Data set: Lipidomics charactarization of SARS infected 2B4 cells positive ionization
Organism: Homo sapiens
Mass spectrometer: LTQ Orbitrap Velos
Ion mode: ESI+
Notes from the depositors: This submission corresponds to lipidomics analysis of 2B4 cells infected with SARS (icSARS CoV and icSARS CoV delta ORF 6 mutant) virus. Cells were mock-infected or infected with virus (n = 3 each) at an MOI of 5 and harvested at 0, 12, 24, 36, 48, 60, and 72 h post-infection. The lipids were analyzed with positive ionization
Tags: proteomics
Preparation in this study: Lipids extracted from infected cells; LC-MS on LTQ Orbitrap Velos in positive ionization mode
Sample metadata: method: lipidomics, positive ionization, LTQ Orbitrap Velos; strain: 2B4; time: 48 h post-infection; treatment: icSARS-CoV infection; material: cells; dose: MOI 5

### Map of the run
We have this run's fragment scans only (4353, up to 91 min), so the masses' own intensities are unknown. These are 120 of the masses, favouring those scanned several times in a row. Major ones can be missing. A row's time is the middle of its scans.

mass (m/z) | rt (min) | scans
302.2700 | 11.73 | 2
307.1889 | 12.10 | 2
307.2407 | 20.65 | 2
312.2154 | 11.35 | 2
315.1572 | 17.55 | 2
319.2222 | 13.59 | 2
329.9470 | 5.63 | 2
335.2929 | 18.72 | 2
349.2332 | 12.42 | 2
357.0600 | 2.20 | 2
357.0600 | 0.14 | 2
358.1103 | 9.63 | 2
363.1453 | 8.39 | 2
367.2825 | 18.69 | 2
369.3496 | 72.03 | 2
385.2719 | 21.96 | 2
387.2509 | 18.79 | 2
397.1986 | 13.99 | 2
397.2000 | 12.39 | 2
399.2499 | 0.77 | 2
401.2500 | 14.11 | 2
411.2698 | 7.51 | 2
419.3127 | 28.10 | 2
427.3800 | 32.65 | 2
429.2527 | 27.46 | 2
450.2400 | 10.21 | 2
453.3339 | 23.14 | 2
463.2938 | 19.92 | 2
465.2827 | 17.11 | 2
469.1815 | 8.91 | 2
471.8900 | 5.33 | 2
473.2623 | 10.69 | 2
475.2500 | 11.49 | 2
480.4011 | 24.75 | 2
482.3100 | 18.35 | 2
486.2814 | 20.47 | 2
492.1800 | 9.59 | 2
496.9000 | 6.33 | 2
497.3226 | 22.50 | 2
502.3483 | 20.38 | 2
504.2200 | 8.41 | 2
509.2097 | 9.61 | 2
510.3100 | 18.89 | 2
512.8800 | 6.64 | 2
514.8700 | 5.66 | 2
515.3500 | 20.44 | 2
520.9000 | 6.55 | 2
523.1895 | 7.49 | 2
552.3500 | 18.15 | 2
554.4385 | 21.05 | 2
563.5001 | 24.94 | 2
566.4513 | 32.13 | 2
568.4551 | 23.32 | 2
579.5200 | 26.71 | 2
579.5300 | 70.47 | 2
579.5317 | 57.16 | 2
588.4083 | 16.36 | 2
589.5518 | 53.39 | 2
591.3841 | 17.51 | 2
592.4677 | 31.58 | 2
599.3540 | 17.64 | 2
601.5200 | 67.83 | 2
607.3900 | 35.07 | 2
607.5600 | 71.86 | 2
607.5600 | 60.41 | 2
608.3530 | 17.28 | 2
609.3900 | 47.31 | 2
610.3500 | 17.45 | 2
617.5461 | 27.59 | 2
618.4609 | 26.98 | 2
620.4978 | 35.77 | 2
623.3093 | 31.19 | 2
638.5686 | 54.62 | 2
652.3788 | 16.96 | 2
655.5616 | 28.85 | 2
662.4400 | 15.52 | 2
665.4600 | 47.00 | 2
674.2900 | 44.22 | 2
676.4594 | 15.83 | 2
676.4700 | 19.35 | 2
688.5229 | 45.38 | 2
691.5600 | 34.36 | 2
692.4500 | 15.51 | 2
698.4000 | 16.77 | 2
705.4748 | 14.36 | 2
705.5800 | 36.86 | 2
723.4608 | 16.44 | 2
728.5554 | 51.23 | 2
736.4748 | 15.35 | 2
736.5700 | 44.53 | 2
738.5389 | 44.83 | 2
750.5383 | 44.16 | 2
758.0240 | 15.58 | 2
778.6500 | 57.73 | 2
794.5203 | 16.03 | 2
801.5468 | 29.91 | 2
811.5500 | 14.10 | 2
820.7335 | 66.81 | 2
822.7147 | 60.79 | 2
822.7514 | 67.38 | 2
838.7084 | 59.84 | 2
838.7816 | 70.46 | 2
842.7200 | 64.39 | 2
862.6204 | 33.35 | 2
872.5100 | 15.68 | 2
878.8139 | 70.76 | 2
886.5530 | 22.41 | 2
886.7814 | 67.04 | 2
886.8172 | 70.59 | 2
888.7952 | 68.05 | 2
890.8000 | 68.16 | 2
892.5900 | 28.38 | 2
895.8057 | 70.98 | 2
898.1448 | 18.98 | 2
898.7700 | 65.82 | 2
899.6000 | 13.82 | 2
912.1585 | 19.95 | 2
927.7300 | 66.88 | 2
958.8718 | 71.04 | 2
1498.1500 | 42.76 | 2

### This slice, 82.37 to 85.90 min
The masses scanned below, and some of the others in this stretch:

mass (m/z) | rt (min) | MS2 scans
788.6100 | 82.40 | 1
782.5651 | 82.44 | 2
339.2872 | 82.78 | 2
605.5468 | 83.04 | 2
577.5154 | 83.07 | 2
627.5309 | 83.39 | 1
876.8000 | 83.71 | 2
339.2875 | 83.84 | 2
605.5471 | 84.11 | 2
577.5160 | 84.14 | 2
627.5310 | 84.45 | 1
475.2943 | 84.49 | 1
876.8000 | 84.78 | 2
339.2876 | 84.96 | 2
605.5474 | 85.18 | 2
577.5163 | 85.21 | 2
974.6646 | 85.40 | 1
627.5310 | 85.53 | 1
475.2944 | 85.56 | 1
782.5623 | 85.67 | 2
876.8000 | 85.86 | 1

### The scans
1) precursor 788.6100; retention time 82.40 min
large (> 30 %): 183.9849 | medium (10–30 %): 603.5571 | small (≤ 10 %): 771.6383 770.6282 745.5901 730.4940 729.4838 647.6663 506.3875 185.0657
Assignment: Ion formula probably C44H87NO8P+. Some main peaks are unassigned, so the spectrum may be mixed.

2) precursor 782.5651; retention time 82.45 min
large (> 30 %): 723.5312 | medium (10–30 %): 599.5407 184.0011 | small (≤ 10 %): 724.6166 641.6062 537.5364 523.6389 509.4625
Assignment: Probably PC 34:1, C42H82NO8P, as [M+Na]+. A better scan would help confirm this.
Peak assignments:
m/z 723.5312 C42H76O7P+

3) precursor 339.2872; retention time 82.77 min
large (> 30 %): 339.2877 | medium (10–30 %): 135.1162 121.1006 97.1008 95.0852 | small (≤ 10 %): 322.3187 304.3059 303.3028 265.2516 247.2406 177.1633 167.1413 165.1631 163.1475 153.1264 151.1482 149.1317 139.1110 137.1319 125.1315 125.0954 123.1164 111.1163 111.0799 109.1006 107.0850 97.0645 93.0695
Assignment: Ion formula C21H39O3+; adduct and structure open.
Peak assignments:
m/z 93.0695 C7H9+
m/z 95.0852 C7H11+
m/z 97.0645 C6H9O+
m/z 97.1008 C7H13+
m/z 107.0850 C8H11+
m/z 109.1006 C8H13+
m/z 111.0799 C7H11O+
m/z 111.1163 C8H15+
m/z 121.1006 C9H13+
m/z 123.1164 C9H15+
m/z 125.0954 C8H13O+
m/z 125.1315 C9H17+
m/z 135.1162 C10H15+
m/z 137.1319 C10H17+
m/z 139.1110 C9H15O+
m/z 149.1317 C11H17+
m/z 151.1482 C11H19+
m/z 153.1264 C10H17O+
m/z 163.1475 C12H19+
m/z 165.1631 C12H21+
m/z 167.1413 C11H19O+
m/z 177.1633 C13H21+
m/z 247.2406 C18H31+
m/z 265.2516 C18H33O+
m/z 339.2877 C21H39O3+ precursor

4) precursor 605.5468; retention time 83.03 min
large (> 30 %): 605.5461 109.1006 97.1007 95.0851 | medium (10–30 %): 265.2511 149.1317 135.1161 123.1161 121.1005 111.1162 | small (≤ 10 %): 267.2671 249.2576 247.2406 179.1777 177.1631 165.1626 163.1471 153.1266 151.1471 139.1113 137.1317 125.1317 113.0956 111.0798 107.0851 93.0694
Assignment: Likely formula C39H74O5 ([M+H-H2O]+, ion C39H73O4+).
Peak assignments:
m/z 93.0694 C7H9+
m/z 95.0851 C7H11+
m/z 97.1007 C7H13+
m/z 107.0851 C8H11+
m/z 109.1006 C8H13+
m/z 111.1162 C8H15+
m/z 121.1005 C9H13+
m/z 123.1161 C9H15+
m/z 125.1317 C9H17+
m/z 135.1161 C10H15+
m/z 137.1317 C10H17+
m/z 149.1317 C11H17+
m/z 151.1471 C11H19+
m/z 153.1266 C10H17O+
m/z 163.1471 C12H19+
m/z 165.1626 C12H21+
m/z 247.2406 C18H31+
m/z 249.2576 C18H33+
m/z 265.2511 C18H33O+
m/z 267.2671 C18H35O+
m/z 605.5461 C39H73O4+ precursor

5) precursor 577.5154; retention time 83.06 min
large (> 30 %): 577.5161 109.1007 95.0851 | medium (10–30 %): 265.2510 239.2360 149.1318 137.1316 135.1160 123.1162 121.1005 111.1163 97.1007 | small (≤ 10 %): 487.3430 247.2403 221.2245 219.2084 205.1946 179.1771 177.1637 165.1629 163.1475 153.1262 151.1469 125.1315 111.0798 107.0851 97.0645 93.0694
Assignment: Ion formula C37H69O4+; adduct and structure open.
Peak assignments:
m/z 93.0694 C7H9+
m/z 95.0851 C7H11+
m/z 97.1007 C7H13+
m/z 107.0851 C8H11+
m/z 109.1007 C8H13+
m/z 111.1163 C8H15+
m/z 121.1005 C9H13+
m/z 123.1162 C9H15+
m/z 125.1315 C9H17+
m/z 135.1160 C10H15+
m/z 137.1316 C10H17+
m/z 149.1318 C11H17+
m/z 151.1469 C11H19+
m/z 163.1475 C12H19+
m/z 165.1629 C12H21+
m/z 239.2360 C16H31O+
m/z 247.2403 C18H31+
m/z 265.2510 C18H33O+
m/z 577.5161 C37H69O4+ precursor

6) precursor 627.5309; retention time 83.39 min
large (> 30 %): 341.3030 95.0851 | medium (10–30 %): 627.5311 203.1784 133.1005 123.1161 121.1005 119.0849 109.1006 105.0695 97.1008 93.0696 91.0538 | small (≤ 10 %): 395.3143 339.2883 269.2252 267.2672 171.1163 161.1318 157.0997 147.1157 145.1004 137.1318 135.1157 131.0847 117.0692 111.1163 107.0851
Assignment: Likely formula C41H72O5 ([M+H-H2O]+, ion C41H71O4+). Class: Glycerolipids.
Peak assignments:
m/z 91.0538 C7H7+
m/z 93.0696 C7H9+
m/z 95.0851 C7H11+
m/z 97.1008 C7H13+
m/z 105.0695 C8H9+
m/z 107.0851 C8H11+
m/z 109.1006 C8H13+
m/z 111.1163 C8H15+
m/z 117.0692 C9H9+
m/z 119.0849 C9H11+
m/z 121.1005 C9H13+
m/z 123.1161 C9H15+
m/z 131.0847 C10H11+
m/z 133.1005 C10H13+
m/z 135.1157 C10H15+
m/z 137.1318 C10H17+
m/z 145.1004 C11H13+
m/z 147.1157 C11H15+
m/z 157.0997 C12H13+
m/z 161.1318 C12H17+
m/z 171.1163 C13H15+
m/z 203.1784 C15H23+
m/z 267.2672 C18H35O+
m/z 269.2252 C20H29+
m/z 339.2883 C21H39O3+
m/z 341.3030 C21H41O3+
m/z 395.3143 C24H43O4+
m/z 627.5311 C41H71O4+ precursor

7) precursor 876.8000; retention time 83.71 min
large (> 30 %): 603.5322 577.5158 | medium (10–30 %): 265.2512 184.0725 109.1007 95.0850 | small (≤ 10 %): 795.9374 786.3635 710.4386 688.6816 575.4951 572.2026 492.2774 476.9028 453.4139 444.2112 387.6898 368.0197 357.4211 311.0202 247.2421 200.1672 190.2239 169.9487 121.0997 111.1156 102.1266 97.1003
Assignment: Level 3: TG 52:2 | C55H102O6 | [M+NH4]+.
Peak assignments:
m/z 95.0850 C7H11+
m/z 97.1003 C7H13+
m/z 102.1266 C6H16N+
m/z 109.1007 C8H13+
m/z 111.1156 C8H15+
m/z 121.0997 C9H13+
m/z 265.2512 C18H33O+
m/z 577.5158 C37H69O4+
m/z 603.5322 C39H71O4+

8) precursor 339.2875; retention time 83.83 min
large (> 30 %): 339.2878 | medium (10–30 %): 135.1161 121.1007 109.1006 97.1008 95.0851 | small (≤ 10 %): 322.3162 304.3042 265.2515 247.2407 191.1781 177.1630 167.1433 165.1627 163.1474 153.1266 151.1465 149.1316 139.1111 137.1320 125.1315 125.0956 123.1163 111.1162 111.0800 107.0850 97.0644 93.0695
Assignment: Ion formula C21H39O3+; adduct and structure open.
Peak assignments:
m/z 93.0695 C7H9+
m/z 95.0851 C7H11+
m/z 97.0644 C6H9O+
m/z 97.1008 C7H13+
m/z 107.0850 C8H11+
m/z 109.1006 C8H13+
m/z 111.0800 C7H11O+
m/z 111.1162 C8H15+
m/z 121.1007 C9H13+
m/z 123.1163 C9H15+
m/z 125.0956 C8H13O+
m/z 125.1315 C9H17+
m/z 135.1161 C10H15+
m/z 137.1320 C10H17+
m/z 139.1111 C9H15O+
m/z 149.1316 C11H17+
m/z 151.1465 C11H19+
m/z 153.1266 C10H17O+
m/z 163.1474 C12H19+
m/z 165.1627 C12H21+
m/z 177.1630 C13H21+
m/z 191.1781 C14H23+
m/z 247.2407 C18H31+
m/z 265.2515 C18H33O+
m/z 339.2878 C21H39O3+ precursor

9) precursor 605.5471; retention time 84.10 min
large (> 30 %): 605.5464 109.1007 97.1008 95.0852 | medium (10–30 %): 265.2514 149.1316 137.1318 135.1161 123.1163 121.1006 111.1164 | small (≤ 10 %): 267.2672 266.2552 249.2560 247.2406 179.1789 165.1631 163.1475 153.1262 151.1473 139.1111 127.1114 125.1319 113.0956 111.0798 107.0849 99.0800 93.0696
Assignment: Likely formula C39H74O5 ([M+H-H2O]+, ion C39H73O4+). Class: Glycerolipids.
Peak assignments:
m/z 93.0696 C7H9+
m/z 95.0852 C7H11+
m/z 97.1008 C7H13+
m/z 107.0849 C8H11+
m/z 109.1007 C8H13+
m/z 111.1164 C8H15+
m/z 121.1006 C9H13+
m/z 123.1163 C9H15+
m/z 125.1319 C9H17+
m/z 135.1161 C10H15+
m/z 137.1318 C10H17+
m/z 149.1316 C11H17+
m/z 151.1473 C11H19+
m/z 153.1262 C10H17O+
m/z 163.1475 C12H19+
m/z 165.1631 C12H21+
m/z 247.2406 C18H31+
m/z 249.2560 C18H33+
m/z 265.2514 C18H33O+
m/z 267.2672 C18H35O+
m/z 605.5464 C39H73O4+ precursor

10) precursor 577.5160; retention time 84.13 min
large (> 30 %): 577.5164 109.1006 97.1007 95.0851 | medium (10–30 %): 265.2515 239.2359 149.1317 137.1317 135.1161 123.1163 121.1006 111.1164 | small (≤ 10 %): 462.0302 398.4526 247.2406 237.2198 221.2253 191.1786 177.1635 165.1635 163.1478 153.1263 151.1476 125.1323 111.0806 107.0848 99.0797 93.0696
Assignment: Ion formula C37H69O4+; adduct and structure open.
Peak assignments:
m/z 93.0696 C7H9+
m/z 95.0851 C7H11+
m/z 97.1007 C7H13+
m/z 107.0848 C8H11+
m/z 109.1006 C8H13+
m/z 111.1164 C8H15+
m/z 121.1006 C9H13+
m/z 123.1163 C9H15+
m/z 135.1161 C10H15+
m/z 137.1317 C10H17+
m/z 149.1317 C11H17+
m/z 151.1476 C11H19+
m/z 153.1263 C10H17O+
m/z 163.1478 C12H19+
m/z 165.1635 C12H21+
m/z 221.2253 C16H29+
m/z 239.2359 C16H31O+
m/z 247.2406 C18H31+
m/z 265.2515 C18H33O+
m/z 577.5164 C37H69O4+ precursor

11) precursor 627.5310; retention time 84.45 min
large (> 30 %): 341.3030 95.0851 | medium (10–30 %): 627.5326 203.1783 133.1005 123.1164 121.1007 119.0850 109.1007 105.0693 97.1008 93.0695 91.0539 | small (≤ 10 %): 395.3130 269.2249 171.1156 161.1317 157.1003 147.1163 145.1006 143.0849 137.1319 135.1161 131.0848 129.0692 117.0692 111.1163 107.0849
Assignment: Likely formula C41H72O5 ([M+H-H2O]+, ion C41H71O4+). Class: Glycerolipids.
Peak assignments:
m/z 91.0539 C7H7+
m/z 93.0695 C7H9+
m/z 95.0851 C7H11+
m/z 97.1008 C7H13+
m/z 105.0693 C8H9+
m/z 107.0849 C8H11+
m/z 109.1007 C8H13+
m/z 111.1163 C8H15+
m/z 117.0692 C9H9+
m/z 119.0850 C9H11+
m/z 121.1007 C9H13+
m/z 123.1164 C9H15+
m/z 129.0692 C10H9+
m/z 131.0848 C10H11+
m/z 133.1005 C10H13+
m/z 135.1161 C10H15+
m/z 137.1319 C10H17+
m/z 143.0849 C11H11+
m/z 145.1006 C11H13+
m/z 147.1163 C11H15+
m/z 157.1003 C12H13+
m/z 161.1317 C12H17+
m/z 171.1156 C13H15+
m/z 203.1783 C15H23+
m/z 269.2249 C20H29+
m/z 341.3030 C21H41O3+
m/z 395.3130 C24H43O4+
m/z 627.5326 C41H71O4+ precursor

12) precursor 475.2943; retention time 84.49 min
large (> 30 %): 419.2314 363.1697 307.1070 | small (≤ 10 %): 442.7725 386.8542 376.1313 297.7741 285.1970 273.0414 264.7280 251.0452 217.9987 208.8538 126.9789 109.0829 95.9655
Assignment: Likely formula C28H43O4P ([M+H]+, ion C28H44O4P+). Class: Organic phosphoric acids and derivatives.
Peak assignments:
m/z 251.0452 C12H12O4P+
m/z 307.1070 C16H20O4P+
m/z 363.1697 C20H28O4P+
m/z 419.2314 C24H36O4P+
Ranked candidates for C28H43O4P [M+H]+:
bis(2,4-ditert-butylphenyl) hydrogen phosphate, CC(C)(C)c1ccc(OP(=O)(O)Oc2ccc(C(C)(C)C)cc2C(C)(C)C)c(C(C)(C)C)c1, p=0.35
other, p=0.65

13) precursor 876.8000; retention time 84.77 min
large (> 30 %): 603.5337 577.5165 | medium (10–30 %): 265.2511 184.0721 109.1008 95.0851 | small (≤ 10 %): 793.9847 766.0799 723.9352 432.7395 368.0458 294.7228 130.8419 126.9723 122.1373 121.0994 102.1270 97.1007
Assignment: Level 3: TG 52:2 | C55H102O6 | [M+NH4]+.
Peak assignments:
m/z 95.0851 C7H11+
m/z 97.1007 C7H13+
m/z 102.1270 C6H16N+
m/z 109.1008 C8H13+
m/z 265.2511 C18H33O+
m/z 577.5165 C37H69O4+
m/z 603.5337 C39H71O4+

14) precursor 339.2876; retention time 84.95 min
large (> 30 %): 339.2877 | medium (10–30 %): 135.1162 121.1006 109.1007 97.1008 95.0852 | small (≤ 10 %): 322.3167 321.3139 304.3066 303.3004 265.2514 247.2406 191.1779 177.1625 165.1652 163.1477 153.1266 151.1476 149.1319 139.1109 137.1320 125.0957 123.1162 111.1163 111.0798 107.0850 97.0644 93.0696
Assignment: Ion formula C21H39O3+; adduct and structure open.
Peak assignments:
m/z 93.0696 C7H9+
m/z 95.0852 C7H11+
m/z 97.0644 C6H9O+
m/z 97.1008 C7H13+
m/z 107.0850 C8H11+
m/z 109.1007 C8H13+
m/z 111.0798 C7H11O+
m/z 111.1163 C8H15+
m/z 121.1006 C9H13+
m/z 123.1162 C9H15+
m/z 125.0957 C8H13O+
m/z 135.1162 C10H15+
m/z 137.1320 C10H17+
m/z 139.1109 C9H15O+
m/z 149.1319 C11H17+
m/z 151.1476 C11H19+
m/z 153.1266 C10H17O+
m/z 163.1477 C12H19+
m/z 177.1625 C13H21+
m/z 191.1779 C14H23+
m/z 247.2406 C18H31+
m/z 265.2514 C18H33O+
m/z 339.2877 C21H39O3+ precursor

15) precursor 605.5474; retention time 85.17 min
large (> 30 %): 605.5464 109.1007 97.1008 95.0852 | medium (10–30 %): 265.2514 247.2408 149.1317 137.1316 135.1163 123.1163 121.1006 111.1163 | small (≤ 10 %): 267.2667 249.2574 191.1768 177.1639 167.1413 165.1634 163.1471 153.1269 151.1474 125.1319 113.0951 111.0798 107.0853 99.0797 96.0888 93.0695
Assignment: Likely formula C39H74O5 ([M+H-H2O]+, ion C39H73O4+). Class: Glycerolipids.
Peak assignments:
m/z 93.0695 C7H9+
m/z 95.0852 C7H11+
m/z 97.1008 C7H13+
m/z 107.0853 C8H11+
m/z 109.1007 C8H13+
m/z 111.0798 C7H11O+
m/z 111.1163 C8H15+
m/z 113.0951 C7H13O+
m/z 121.1006 C9H13+
m/z 123.1163 C9H15+
m/z 125.1319 C9H17+
m/z 135.1163 C10H15+
m/z 137.1316 C10H17+
m/z 149.1317 C11H17+
m/z 151.1474 C11H19+
m/z 153.1269 C10H17O+
m/z 163.1471 C12H19+
m/z 165.1634 C12H21+
m/z 177.1639 C13H21+
m/z 247.2408 C18H31+
m/z 249.2574 C18H33+
m/z 265.2514 C18H33O+
m/z 267.2667 C18H35O+
m/z 605.5464 C39H73O4+ precursor

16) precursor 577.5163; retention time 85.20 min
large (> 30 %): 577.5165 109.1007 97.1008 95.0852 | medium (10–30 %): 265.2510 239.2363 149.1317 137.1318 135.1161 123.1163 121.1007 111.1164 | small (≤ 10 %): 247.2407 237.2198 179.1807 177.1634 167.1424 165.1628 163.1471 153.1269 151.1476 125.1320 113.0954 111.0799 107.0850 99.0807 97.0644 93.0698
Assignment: Ion formula C37H69O4+; adduct and structure open.
Peak assignments:
m/z 93.0698 C7H9+
m/z 95.0852 C7H11+
m/z 97.1008 C7H13+
m/z 107.0850 C8H11+
m/z 109.1007 C8H13+
m/z 111.1164 C8H15+
m/z 121.1007 C9H13+
m/z 123.1163 C9H15+
m/z 125.1320 C9H17+
m/z 135.1161 C10H15+
m/z 137.1318 C10H17+
m/z 149.1317 C11H17+
m/z 151.1476 C11H19+
m/z 163.1471 C12H19+
m/z 165.1628 C12H21+
m/z 239.2363 C16H31O+
m/z 247.2407 C18H31+
m/z 265.2510 C18H33O+
m/z 577.5165 C37H69O4+ precursor

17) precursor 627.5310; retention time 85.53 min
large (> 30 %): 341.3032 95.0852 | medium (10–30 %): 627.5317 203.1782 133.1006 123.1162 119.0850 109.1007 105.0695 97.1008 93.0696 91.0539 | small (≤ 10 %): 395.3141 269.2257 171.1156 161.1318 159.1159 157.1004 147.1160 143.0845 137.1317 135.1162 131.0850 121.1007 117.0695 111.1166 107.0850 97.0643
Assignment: Likely formula C41H72O5 ([M+H-H2O]+, ion C41H71O4+). Class: Glycerolipids.
Peak assignments:
m/z 91.0539 C7H7+
m/z 93.0696 C7H9+
m/z 95.0852 C7H11+
m/z 97.0643 C6H9O+
m/z 97.1008 C7H13+
m/z 105.0695 C8H9+
m/z 107.0850 C8H11+
m/z 109.1007 C8H13+
m/z 111.1166 C8H15+
m/z 117.0695 C9H9+
m/z 119.0850 C9H11+
m/z 121.1007 C9H13+
m/z 123.1162 C9H15+
m/z 131.0850 C10H11+
m/z 133.1006 C10H13+
m/z 135.1162 C10H15+
m/z 137.1317 C10H17+
m/z 143.0845 C11H11+
m/z 147.1160 C11H15+
m/z 157.1004 C12H13+
m/z 161.1318 C12H17+
m/z 171.1156 C13H15+
m/z 203.1782 C15H23+
m/z 269.2257 C20H29+
m/z 341.3032 C21H41O3+
m/z 395.3141 C24H43O4+
m/z 627.5317 C41H71O4+ precursor

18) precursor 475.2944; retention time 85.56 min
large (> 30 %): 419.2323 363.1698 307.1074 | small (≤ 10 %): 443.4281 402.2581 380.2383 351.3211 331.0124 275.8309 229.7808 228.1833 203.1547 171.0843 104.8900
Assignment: Likely formula C28H43O4P ([M+H]+, ion C28H44O4P+). Class: Organic phosphoric acids and derivatives.
Peak assignments:
m/z 307.1074 C16H20O4P+
m/z 363.1698 C20H28O4P+
m/z 419.2323 C24H36O4P+
Ranked candidates for C28H43O4P [M+H]+:
bis(2,4-ditert-butylphenyl) hydrogen phosphate, CC(C)(C)c1ccc(OP(=O)(O)Oc2ccc(C(C)(C)C)cc2C(C)(C)C)c(C(C)(C)C)c1, p=0.34
other, p=0.66

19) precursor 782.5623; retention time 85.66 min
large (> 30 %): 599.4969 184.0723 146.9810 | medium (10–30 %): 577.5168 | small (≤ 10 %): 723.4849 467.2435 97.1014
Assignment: Ion formula C42H82NNaO8P+; adduct and structure open. Class: Glycerophospholipids.
Peak assignments:
m/z 146.9810 C2H5NaO4P+
m/z 577.5168 C37H69O4+
m/z 599.4969 C37H68NaO4+

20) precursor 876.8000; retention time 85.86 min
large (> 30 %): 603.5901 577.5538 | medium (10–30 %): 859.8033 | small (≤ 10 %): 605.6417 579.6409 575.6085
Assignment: Ion formula probably C55H106NO6+. A better scan would help confirm this.
Peak assignments:
m/z 575.6085 C40H79O+
m/z 577.5538 C38H73O3+

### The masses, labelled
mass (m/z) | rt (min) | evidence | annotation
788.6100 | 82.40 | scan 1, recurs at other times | tentatively C44H87NO8P+ (the spectrum may be mixed) (perhaps background, or a peak's tail)
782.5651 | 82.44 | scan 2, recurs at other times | likely PC 34:1, C42H82NO8P [M+Na]+ (perhaps background, or a peak's tail)
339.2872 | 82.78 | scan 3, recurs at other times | C21H39O3+ (perhaps background, or a peak's tail)
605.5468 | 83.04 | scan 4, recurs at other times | probably C39H74O5 [M+H-H2O]+ (perhaps background, or a peak's tail)
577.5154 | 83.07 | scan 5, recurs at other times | C37H69O4+ (perhaps background, or a peak's tail)
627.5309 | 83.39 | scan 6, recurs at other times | probably C41H72O5 [M+H-H2O]+ (perhaps background, or a peak's tail)
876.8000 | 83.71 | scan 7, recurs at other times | TG 52:2, C55H102O6 [M+NH4]+ (perhaps background, or a peak's tail)
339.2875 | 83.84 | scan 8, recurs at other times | C21H39O3+ (perhaps background, or a peak's tail)
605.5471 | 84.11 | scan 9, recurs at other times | probably C39H74O5 [M+H-H2O]+ (perhaps background, or a peak's tail)
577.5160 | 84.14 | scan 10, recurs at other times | C37H69O4+ (perhaps background, or a peak's tail)
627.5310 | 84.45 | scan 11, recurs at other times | probably C41H72O5 [M+H-H2O]+ (perhaps background, or a peak's tail)
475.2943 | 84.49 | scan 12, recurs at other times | probably C28H43O4P [M+H]+ (perhaps background, or a peak's tail)
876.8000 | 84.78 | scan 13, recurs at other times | TG 52:2, C55H102O6 [M+NH4]+ (perhaps background, or a peak's tail)
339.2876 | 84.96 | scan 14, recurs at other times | C21H39O3+ (perhaps background, or a peak's tail)
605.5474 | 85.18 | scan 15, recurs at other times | probably C39H74O5 [M+H-H2O]+ (perhaps background, or a peak's tail)
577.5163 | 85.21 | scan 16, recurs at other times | C37H69O4+ (perhaps background, or a peak's tail)
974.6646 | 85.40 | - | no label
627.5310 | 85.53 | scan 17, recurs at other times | probably C41H72O5 [M+H-H2O]+ (perhaps background, or a peak's tail)
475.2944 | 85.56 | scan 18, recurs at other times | probably C28H43O4P [M+H]+ (perhaps background, or a peak's tail)
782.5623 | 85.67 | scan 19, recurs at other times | C42H82NNaO8P+ (perhaps background, or a peak's tail)
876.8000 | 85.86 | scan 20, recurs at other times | tentatively C55H106NO6+ (perhaps background, or a peak's tail)